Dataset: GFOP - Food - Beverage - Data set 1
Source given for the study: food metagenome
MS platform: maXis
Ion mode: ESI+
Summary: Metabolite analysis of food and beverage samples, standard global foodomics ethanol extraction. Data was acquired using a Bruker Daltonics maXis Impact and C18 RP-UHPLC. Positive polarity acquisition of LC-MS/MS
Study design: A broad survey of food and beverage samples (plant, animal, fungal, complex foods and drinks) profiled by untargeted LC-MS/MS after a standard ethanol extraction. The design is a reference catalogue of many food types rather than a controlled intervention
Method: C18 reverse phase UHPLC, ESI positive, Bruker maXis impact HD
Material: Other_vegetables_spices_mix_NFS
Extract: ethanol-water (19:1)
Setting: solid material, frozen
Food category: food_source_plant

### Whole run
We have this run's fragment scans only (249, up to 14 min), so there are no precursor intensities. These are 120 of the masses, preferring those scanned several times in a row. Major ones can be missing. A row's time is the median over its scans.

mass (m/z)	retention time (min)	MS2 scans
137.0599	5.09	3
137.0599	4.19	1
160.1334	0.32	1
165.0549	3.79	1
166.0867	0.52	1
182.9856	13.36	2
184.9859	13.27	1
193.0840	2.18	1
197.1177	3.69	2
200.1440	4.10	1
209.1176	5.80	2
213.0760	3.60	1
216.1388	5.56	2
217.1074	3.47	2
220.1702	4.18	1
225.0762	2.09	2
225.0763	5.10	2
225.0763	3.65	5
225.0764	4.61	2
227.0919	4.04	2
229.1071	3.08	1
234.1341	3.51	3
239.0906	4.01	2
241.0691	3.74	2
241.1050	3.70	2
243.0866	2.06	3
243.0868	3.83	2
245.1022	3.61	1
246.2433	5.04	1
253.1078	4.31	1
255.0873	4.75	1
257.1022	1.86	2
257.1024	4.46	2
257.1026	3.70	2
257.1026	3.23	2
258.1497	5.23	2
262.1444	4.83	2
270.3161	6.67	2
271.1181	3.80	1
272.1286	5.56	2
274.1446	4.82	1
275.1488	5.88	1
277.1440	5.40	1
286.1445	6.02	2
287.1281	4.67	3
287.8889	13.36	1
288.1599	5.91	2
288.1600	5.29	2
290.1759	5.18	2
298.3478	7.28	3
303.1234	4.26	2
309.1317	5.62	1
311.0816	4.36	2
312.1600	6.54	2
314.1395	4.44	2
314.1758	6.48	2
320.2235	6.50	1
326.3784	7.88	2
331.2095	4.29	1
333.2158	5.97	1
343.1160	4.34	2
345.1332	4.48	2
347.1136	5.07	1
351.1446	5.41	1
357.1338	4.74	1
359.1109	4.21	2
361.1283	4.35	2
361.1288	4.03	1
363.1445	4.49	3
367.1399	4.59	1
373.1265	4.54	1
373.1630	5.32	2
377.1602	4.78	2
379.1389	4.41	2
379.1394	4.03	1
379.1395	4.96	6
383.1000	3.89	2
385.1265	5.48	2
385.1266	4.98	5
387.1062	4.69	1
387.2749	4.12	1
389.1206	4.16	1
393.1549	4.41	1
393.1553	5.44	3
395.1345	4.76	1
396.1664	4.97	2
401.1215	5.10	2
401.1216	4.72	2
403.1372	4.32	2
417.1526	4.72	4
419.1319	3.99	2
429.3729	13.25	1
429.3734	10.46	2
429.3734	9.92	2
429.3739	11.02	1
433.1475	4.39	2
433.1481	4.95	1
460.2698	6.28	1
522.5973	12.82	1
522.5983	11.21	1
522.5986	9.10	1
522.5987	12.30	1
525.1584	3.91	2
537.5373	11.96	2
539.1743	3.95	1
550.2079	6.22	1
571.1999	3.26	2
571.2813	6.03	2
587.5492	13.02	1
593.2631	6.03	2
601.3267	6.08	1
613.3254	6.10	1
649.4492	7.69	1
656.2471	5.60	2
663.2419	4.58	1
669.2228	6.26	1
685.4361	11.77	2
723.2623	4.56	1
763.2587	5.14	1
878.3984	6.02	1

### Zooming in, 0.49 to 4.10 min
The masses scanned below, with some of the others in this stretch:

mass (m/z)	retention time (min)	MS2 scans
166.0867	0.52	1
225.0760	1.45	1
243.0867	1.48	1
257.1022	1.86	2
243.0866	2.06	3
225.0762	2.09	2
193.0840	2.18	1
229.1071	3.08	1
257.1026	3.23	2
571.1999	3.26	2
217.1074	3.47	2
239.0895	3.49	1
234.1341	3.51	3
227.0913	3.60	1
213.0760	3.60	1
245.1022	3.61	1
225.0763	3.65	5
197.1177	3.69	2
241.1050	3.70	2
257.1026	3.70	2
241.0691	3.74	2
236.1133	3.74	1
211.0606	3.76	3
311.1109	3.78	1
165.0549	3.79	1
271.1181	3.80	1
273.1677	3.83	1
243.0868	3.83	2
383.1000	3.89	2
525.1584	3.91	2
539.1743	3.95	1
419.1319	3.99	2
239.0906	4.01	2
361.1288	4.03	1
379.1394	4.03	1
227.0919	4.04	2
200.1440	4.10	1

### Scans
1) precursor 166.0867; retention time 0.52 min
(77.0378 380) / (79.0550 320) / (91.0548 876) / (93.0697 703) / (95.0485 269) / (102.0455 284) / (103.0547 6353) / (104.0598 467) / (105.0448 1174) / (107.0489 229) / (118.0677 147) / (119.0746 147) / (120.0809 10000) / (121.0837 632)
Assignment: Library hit: Phenylalanine; C9H11NO2; [M+H]+; c1cccc(CC(N)C(=O)O)c1.
Annotated peaks: 79.0550 C6H7+ from *c1ccccc1 | 91.0548 C7H7+ benzyl/tropylium | 93.0697 C7H9+ from *Cc1ccccc1 | 95.0485 C6H7O+ (loss of C3H5NO) | 103.0547 C8H7+ (loss of CH5NO2) | 120.0809 C8H10N+ phenylalanine immonium

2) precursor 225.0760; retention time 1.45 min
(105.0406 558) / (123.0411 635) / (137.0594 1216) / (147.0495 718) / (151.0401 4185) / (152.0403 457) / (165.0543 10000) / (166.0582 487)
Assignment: Best ion formula, uncertain: C11H13O5+. The call may need more than this one scan.
Annotated peaks: 151.0401 C8H7O3+ (loss of C3H6O2) | 165.0543 C9H9O3+ (loss of C2H4O2)

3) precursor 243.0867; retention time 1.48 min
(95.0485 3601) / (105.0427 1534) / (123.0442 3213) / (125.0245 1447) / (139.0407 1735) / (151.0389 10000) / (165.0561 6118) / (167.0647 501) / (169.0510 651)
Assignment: By mass alone: 169.0510 C9H5N4+, 123.0442 C7H7O2+.

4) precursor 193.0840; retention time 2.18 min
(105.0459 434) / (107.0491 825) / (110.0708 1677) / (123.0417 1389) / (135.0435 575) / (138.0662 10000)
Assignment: C9H14NaO3+; most likely C9H14O3 as [M+Na]+. No structure assigned. This ion alone may not settle the call.
Annotated peaks: 107.0491 C7H7O+ | 123.0417 C5H8NaO2+ (loss of C4H6O)

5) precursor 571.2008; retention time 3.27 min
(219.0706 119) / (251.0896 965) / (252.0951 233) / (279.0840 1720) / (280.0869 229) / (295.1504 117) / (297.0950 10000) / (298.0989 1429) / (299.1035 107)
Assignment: Best ion formula, uncertain: C24H36NaO14+. This ion alone may not settle the call.
Annotated peaks: 251.0896 C11H16NaO5+ | 279.0840 C12H16NaO6+ | 297.0950 C12H18NaO7+

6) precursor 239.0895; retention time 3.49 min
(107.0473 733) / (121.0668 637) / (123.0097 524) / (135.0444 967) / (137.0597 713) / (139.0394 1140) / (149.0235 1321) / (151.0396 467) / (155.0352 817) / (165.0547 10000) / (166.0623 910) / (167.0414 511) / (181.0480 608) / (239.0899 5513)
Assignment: Tentatively Lactone G (AA-DEG), O=C1CCCCC(=O)OCCOCCO1 (C10H16O5, [M+Na]+). This ion alone may not settle the call.
Annotated peaks: 107.0473 C5H8NaO+ | 135.0444 C8H7O2+ | 139.0394 C7H7O3+ | 151.0396 C8H7O3+ | 165.0547 C9H9O3+ | 181.0480 C7H10NaO4+ (loss of C3H6O) | 239.0899 C10H16NaO5+ precursor

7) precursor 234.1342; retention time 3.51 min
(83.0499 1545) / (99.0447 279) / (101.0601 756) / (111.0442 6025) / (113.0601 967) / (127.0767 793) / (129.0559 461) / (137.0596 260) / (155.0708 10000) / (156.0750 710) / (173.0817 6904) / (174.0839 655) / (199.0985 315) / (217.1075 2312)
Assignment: Elutes with scan 6, and together they fit one molecule, C10H16O5, as [M+Na]+ there and [M+NH4]+ here. Likely Lactone G (AA-DEG), O=C1CCCCC(=O)OCCOCCO1 (C10H16O5, [M+NH4]+).
Annotated peaks: 83.0499 C5H7O+ | 101.0601 C5H9O2+ | 111.0442 C6H7O2+ | 113.0601 C6H9O2+ | 155.0708 C8H11O3+ | 173.0817 C8H13O4+ (loss of C2H7NO) | 217.1075 C10H17O5+ (loss of NH3)
Possible structures for C10H16O5 [M+NH4]+ (probability): Lactone G (AA-DEG), O=C1CCCCC(=O)OCCOCCO1 81% | none of these 19%

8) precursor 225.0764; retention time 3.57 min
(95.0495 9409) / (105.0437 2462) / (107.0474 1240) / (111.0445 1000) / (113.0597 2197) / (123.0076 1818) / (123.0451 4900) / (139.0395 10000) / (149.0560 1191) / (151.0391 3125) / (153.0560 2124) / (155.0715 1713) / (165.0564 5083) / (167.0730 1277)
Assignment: Tentatively Sinapic acid, COc1cc(C=CC(=O)O)cc(OC)c1O (C11H12O5, [M+H]+). Class: Cinnamic acids and derivatives. This scan alone may not settle the call.
Annotated peaks: 95.0495 C6H7O+ | 111.0445 C6H7O2+ | 113.0597 C6H9O2+ | 123.0451 C7H7O2+ | 139.0395 C7H7O3+ (loss of C4H6O2) | 151.0391 C8H7O3+ (loss of C3H6O2)
Possible structures for C11H12O5 [M+H]+ (probability): Sinapic acid, COc1cc(C=CC(=O)O)cc(OC)c1O 52% | 3-(3-hydroxy-4,5-dimethoxyphenyl)prop-2-enoic acid, COc1cc(C=CC(=O)O)cc(O)c1OC 7% | none of these 41%

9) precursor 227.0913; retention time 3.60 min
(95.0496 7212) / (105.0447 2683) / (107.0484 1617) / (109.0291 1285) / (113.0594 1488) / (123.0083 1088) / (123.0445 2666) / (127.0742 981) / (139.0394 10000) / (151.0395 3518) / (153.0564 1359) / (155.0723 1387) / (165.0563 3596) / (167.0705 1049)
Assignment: Best ion formula, uncertain: C11H15O5+. This scan alone may not settle the call.
Annotated peaks: 95.0496 C6H7O+ | 107.0484 C7H7O+ | 109.0291 C6H5O2+ | 113.0594 C6H9O2+ | 123.0445 C7H7O2+ | 139.0394 C7H7O3+ (loss of C4H8O2) | 151.0395 C8H7O3+ (loss of C3H8O2) | 167.0705 C9H11O3+ (loss of C2H4O2)

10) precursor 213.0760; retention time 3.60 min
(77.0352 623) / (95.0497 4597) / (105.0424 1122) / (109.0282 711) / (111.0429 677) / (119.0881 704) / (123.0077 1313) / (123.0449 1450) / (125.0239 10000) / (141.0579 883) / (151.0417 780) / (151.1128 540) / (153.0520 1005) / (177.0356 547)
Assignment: C10H13O5+; most likely C10H12O5 as [M+H]+. No structure assigned.
Annotated peaks: 95.0497 C6H7O+ | 109.0282 C6H5O2+ | 123.0449 C7H7O2+ (loss of C3H6O3) | 125.0239 C6H5O3+ (loss of C4H8O2)

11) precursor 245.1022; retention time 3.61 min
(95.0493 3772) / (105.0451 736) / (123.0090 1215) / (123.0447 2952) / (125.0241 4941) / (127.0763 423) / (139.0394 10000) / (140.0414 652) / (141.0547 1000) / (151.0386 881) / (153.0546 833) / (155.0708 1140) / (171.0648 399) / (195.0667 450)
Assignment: C11H17O6+; most likely C11H16O6 as [M+H]+. No structure assigned.
Annotated peaks: 95.0493 C6H7O+ | 123.0447 C7H7O2+ | 125.0241 C6H5O3+ | 127.0763 C7H11O2+ | 139.0394 C7H7O3+ | 141.0547 C7H9O3+ | 151.0386 C8H7O3+ | 153.0546 C8H9O3+ (loss of C3H8O3) | 155.0708 C8H11O3+ (loss of C3H6O3)

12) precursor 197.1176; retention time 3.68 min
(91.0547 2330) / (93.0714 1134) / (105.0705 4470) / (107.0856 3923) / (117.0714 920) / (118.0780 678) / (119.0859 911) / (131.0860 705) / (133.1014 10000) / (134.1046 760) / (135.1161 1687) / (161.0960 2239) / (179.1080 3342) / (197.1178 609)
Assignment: [M+H]+ of Loliolide (C11H16O3); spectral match. O1C(=O)C=C2C(C)(C)CC(O)CC12C.
Annotated peaks: 91.0547 C7H7+ | 105.0705 C8H9+ (loss of C3H8O3) | 107.0856 C8H11+ (loss of C3H6O3) | 119.0859 C9H11+ (loss of C2H6O3) | 131.0860 C10H11+ | 133.1014 C10H13+ (loss of CH2O2 + H2O) | 135.1161 C10H15+ (loss of CH2O3) | 161.0960 C11H13O+ (loss of 2 H2O) | 197.1178 C11H17O3+ precursor

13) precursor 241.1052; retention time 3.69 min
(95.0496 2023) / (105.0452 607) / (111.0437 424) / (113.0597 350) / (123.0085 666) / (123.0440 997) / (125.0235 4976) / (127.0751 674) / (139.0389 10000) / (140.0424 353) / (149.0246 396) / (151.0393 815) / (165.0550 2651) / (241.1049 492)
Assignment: By mass alone: 139.0389 C7H7O3+, 127.0751 C7H11O2+, 123.0440 C7H7O2+, 105.0452 C6H5N2+. Ranked ion formulas (unconfirmed): C10H18NaO5+ 0.13.

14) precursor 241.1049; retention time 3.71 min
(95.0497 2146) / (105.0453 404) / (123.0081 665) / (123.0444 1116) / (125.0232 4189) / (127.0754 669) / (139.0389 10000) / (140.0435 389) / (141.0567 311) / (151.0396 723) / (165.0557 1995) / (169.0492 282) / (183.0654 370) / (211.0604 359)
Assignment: By mass alone: 127.0754 C7H11O2+.

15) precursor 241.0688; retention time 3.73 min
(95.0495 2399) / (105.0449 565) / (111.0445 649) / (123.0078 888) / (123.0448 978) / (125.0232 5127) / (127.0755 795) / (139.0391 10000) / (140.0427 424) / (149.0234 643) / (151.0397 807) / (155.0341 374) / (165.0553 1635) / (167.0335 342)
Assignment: Likely triacetin, CC(=O)OCC(COC(C)=O)OC(C)=O (C9H14O6, [M+Na]+). This ion alone may not settle the call.
Annotated peaks: 95.0495 C6H7O+ | 111.0445 C6H7O2+ | 123.0448 C7H7O2+ | 125.0232 C6H5O3+ | 127.0755 C7H11O2+ | 139.0391 C7H7O3+ | 149.0234 C8H5O3+ | 151.0397 C8H7O3+ | 165.0553 C9H9O3+

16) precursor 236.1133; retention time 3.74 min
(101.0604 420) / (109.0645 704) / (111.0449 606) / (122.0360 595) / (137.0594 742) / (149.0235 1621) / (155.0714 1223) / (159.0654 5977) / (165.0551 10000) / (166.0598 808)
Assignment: Comes out with scan 15, and together they fit one molecule, C9H14O6, as [M+Na]+ there and [M+NH4]+ here. Likely triacetin, CC(=O)OCC(COC(C)=O)OC(C)=O (C9H14O6, [M+NH4]+).
Annotated peaks: 101.0604 C5H9O2+ | 109.0645 C7H9O+ | 111.0449 C6H7O2+ | 155.0714 C8H11O3+ | 159.0654 C7H11O4+ (loss of C2H7NO2) | 165.0551 C9H9O3+
Possible structures for C9H14O6 [M+NH4]+ (probability): triacetin, CC(=O)OCC(COC(C)=O)OC(C)=O 75% | none of these 25%

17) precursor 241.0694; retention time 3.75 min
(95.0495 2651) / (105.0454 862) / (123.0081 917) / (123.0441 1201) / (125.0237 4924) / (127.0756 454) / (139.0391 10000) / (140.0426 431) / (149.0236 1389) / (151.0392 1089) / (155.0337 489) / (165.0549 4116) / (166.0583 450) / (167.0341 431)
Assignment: Tentatively triacetin, CC(=O)OCC(COC(C)=O)OC(C)=O (C9H14O6, [M+Na]+). This ion alone may not settle the call.
Annotated peaks: 95.0495 C6H7O+ | 123.0441 C7H7O2+ | 125.0237 C6H5O3+ | 127.0756 C7H11O2+ | 139.0391 C7H7O3+ | 149.0236 C8H5O3+ | 151.0392 C8H7O3+ | 155.0337 C7H7O4+ | 165.0549 C9H9O3+ | 167.0341 C8H7O4+

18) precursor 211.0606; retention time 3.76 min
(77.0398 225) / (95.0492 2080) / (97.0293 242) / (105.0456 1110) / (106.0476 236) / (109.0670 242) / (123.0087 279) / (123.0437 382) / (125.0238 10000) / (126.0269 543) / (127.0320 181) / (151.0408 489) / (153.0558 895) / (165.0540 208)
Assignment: Best ion formula, uncertain: C10H11O5+. The call may need more than this one scan.
Annotated peaks: 95.0492 C6H7O+ | 125.0238 C6H5O3+ (loss of C4H6O2) | 153.0558 C8H9O3+ (loss of C2H2O2)

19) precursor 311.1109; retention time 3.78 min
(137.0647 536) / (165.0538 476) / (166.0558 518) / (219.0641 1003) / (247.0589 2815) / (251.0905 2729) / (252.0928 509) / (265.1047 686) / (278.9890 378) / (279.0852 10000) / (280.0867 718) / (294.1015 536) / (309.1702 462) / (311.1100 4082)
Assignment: Best ion formula, uncertain: C13H20NaO7+.
Annotated peaks: 219.0641 C10H12NaO4+ (loss of C3H8O3) | 265.1047 C12H18NaO5+ (loss of CH2O2) | 279.0852 C12H16NaO6+ (loss of CH4O) | 311.1100 C13H20NaO7+ precursor

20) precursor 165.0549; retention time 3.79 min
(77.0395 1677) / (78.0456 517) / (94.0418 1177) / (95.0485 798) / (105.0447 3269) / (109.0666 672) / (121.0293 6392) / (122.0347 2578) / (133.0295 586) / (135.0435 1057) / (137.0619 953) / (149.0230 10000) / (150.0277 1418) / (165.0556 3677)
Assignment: The ion is C9H9O3+. May be an in-source fragment.
Annotated peaks: 77.0395 C6H5+ (loss of C3H4O3) | 94.0418 C6H6O+• | 95.0485 C6H7O+ (loss of C3H2O2) | 121.0293 C7H5O2+ (loss of C2H4O) | 133.0295 C8H5O2+ (loss of CH4O) | 135.0435 C8H7O2+ (loss of CH2O) | 149.0230 C8H5O3+ (loss of CH4) | 165.0556 C9H9O3+ precursor

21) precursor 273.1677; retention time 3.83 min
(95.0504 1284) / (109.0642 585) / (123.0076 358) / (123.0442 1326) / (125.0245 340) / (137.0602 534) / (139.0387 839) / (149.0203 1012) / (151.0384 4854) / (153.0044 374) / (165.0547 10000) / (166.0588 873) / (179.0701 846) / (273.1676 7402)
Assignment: Not annotated.

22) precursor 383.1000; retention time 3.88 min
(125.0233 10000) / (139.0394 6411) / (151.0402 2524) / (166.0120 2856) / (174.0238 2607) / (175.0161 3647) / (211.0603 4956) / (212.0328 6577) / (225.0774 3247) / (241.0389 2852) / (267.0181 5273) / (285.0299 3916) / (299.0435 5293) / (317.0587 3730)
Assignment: By mass alone: 139.0394 C7H7O3+, 125.0233 C6H5O3+.

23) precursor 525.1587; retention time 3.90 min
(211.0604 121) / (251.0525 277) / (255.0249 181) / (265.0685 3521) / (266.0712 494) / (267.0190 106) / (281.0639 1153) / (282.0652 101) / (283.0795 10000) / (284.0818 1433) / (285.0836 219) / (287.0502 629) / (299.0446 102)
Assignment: Best ion formula, uncertain: C22H30NaO13+. This ion alone may not settle the call.
Annotated peaks: 265.0685 C11H14NaO6+ | 281.0639 C11H14NaO7+ | 283.0795 C11H16NaO7+

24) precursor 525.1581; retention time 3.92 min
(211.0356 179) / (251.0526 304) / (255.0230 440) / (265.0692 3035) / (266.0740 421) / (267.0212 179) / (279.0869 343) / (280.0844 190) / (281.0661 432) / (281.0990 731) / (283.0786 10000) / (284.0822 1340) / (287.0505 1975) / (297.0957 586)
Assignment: Best ion formula, uncertain: C22H30NaO13+. This ion alone may not settle the call.
Annotated peaks: 265.0692 C11H14NaO6+ | 281.0661 C13H13O7+ | 281.0990 C12H18NaO6+ | 283.0786 C11H16NaO7+ | 297.0957 C12H18NaO7+

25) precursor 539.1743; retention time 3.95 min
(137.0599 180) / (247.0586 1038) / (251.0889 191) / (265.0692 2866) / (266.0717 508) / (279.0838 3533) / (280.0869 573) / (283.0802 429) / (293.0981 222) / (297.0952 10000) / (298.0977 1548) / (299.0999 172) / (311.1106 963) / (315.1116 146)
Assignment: C23H32NaO13+; most likely C23H32O13 as [M+Na]+. No structure assigned.
Annotated peaks: 247.0586 C11H12NaO5+ | 265.0692 C11H14NaO6+ | 279.0838 C12H16NaO6+ | 297.0952 C12H18NaO7+ | 311.1106 C13H20NaO7+

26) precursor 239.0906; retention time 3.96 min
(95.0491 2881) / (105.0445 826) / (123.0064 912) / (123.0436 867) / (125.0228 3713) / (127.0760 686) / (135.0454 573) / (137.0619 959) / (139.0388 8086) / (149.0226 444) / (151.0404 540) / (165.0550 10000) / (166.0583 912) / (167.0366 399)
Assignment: By mass alone: 139.0388 C7H7O3+, 127.0760 C7H11O2+, 105.0445 C6H5N2+, 95.0491 C6H7O+.

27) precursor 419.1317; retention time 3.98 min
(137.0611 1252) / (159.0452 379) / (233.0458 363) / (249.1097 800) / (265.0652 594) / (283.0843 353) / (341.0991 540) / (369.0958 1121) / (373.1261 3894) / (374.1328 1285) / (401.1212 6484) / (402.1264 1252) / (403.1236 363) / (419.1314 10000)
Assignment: C19H24NaO9+; most likely C19H24O9 as [M+Na]+. No structure assigned.
Annotated peaks: 159.0452 C10H7O2+ | 249.1097 C12H18NaO4+ | 341.0991 C17H18NaO6+ (loss of C2H6O3) | 373.1261 C18H22NaO7+ (loss of CH2O2) | 401.1212 C19H22NaO8+ (loss of H2O) | 419.1314 C19H24NaO9+ precursor
Possible structures for C19H24O9 [M+Na]+ (probability): CC=C(C=O)C(CC(=O)OCCc1ccc(O)c(O)c1)C(C(=O)OC)C(O)O 45% | none of these 55%

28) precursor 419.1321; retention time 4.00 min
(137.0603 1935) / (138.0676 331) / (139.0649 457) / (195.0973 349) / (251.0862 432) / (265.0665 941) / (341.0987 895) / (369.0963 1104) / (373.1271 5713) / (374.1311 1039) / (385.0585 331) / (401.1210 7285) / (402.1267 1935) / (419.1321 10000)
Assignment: C19H24NaO9+; most likely C19H24O9 as [M+Na]+. No structure assigned.
Annotated peaks: 373.1271 C18H22NaO7+ (loss of CH2O2) | 401.1210 C19H22NaO8+ (loss of H2O) | 419.1321 C19H24NaO9+ precursor
Possible structures for C19H24O9 [M+Na]+ (probability): CC=C(C=O)C(CC(=O)OCCc1ccc(O)c(O)c1)C(C(=O)OC)C(O)O 45% | none of these 55%

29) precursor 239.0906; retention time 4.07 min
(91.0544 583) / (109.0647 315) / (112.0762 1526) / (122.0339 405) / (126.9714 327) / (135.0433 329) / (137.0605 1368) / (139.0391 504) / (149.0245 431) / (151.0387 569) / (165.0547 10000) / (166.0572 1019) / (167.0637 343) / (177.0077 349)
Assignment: By mass alone: 151.0387 C8H7O3+, 139.0391 C7H7O3+, 91.0544 C7H7+.

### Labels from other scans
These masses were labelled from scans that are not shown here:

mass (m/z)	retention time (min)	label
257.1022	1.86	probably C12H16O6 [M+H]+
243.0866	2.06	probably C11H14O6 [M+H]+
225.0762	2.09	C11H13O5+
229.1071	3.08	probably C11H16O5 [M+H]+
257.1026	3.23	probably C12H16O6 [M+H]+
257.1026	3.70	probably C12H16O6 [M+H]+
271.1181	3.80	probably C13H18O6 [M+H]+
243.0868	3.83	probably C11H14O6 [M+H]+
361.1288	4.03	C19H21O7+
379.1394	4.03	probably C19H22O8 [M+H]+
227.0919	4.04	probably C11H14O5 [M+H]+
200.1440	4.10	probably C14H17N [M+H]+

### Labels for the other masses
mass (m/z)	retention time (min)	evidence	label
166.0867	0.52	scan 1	putatively Phenylalanine, C9H11NO2 [M+H]+
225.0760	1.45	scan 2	tentatively C11H13O5+
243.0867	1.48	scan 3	not assigned
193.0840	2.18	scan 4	probably C9H14O3 [M+Na]+
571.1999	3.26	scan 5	tentatively C24H36NaO14+
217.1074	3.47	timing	probably [M+H]+ of the molecule that gives 234.1341 (likely Lactone G (AA-DEG)), usually a lab contaminant
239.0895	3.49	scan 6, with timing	probably [M+Na]+ of the molecule that gives 234.1341 (likely Lactone G (AA-DEG)), usually a lab contaminant
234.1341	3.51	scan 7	likely Lactone G (AA-DEG), C10H16O5 [M+NH4]+, usually a lab contaminant
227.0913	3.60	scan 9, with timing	probably [M+H-H2O]+ of the molecule that gives 245.1022 (C11H16O6)
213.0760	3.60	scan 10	probably C10H12O5 [M+H]+
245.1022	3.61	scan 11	probably C11H16O6 [M+H]+
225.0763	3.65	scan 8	tentatively Sinapic acid, C11H12O5 [M+H]+
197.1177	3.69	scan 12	putatively Loliolide, C11H16O3 [M+H]+
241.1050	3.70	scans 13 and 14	not assigned
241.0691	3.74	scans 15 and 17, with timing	probably [M+Na]+ of the molecule that gives 236.1133 (likely triacetin)
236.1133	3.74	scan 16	likely triacetin, C9H14O6 [M+NH4]+
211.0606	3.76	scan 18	tentatively C10H11O5+
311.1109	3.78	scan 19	tentatively C13H20NaO7+
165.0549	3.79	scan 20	C9H9O3+
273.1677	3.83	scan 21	not assigned
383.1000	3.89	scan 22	not assigned
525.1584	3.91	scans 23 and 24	tentatively C22H30NaO13+
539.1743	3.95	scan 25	probably C23H32O13 [M+Na]+
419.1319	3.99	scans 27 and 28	probably C19H24O9 [M+Na]+
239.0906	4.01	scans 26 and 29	not assigned

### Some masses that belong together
- At 3.51 min, 3 masses probably come from one molecule, likely Lactone G (AA-DEG) (C10H16O5), usually a lab contaminant: 234.1341 [M+NH4]+, 217.1074 [M+H]+ and 239.0895 [M+Na]+.
- At 3.61 min, 2 masses probably come from one molecule, C11H16O6: 245.1022 [M+H]+ and 227.0913 [M+H-H2O]+.
- At 3.74 min, 2 masses probably come from one molecule, likely triacetin (C9H14O6): 236.1133 [M+NH4]+ and 241.0691 [M+Na]+.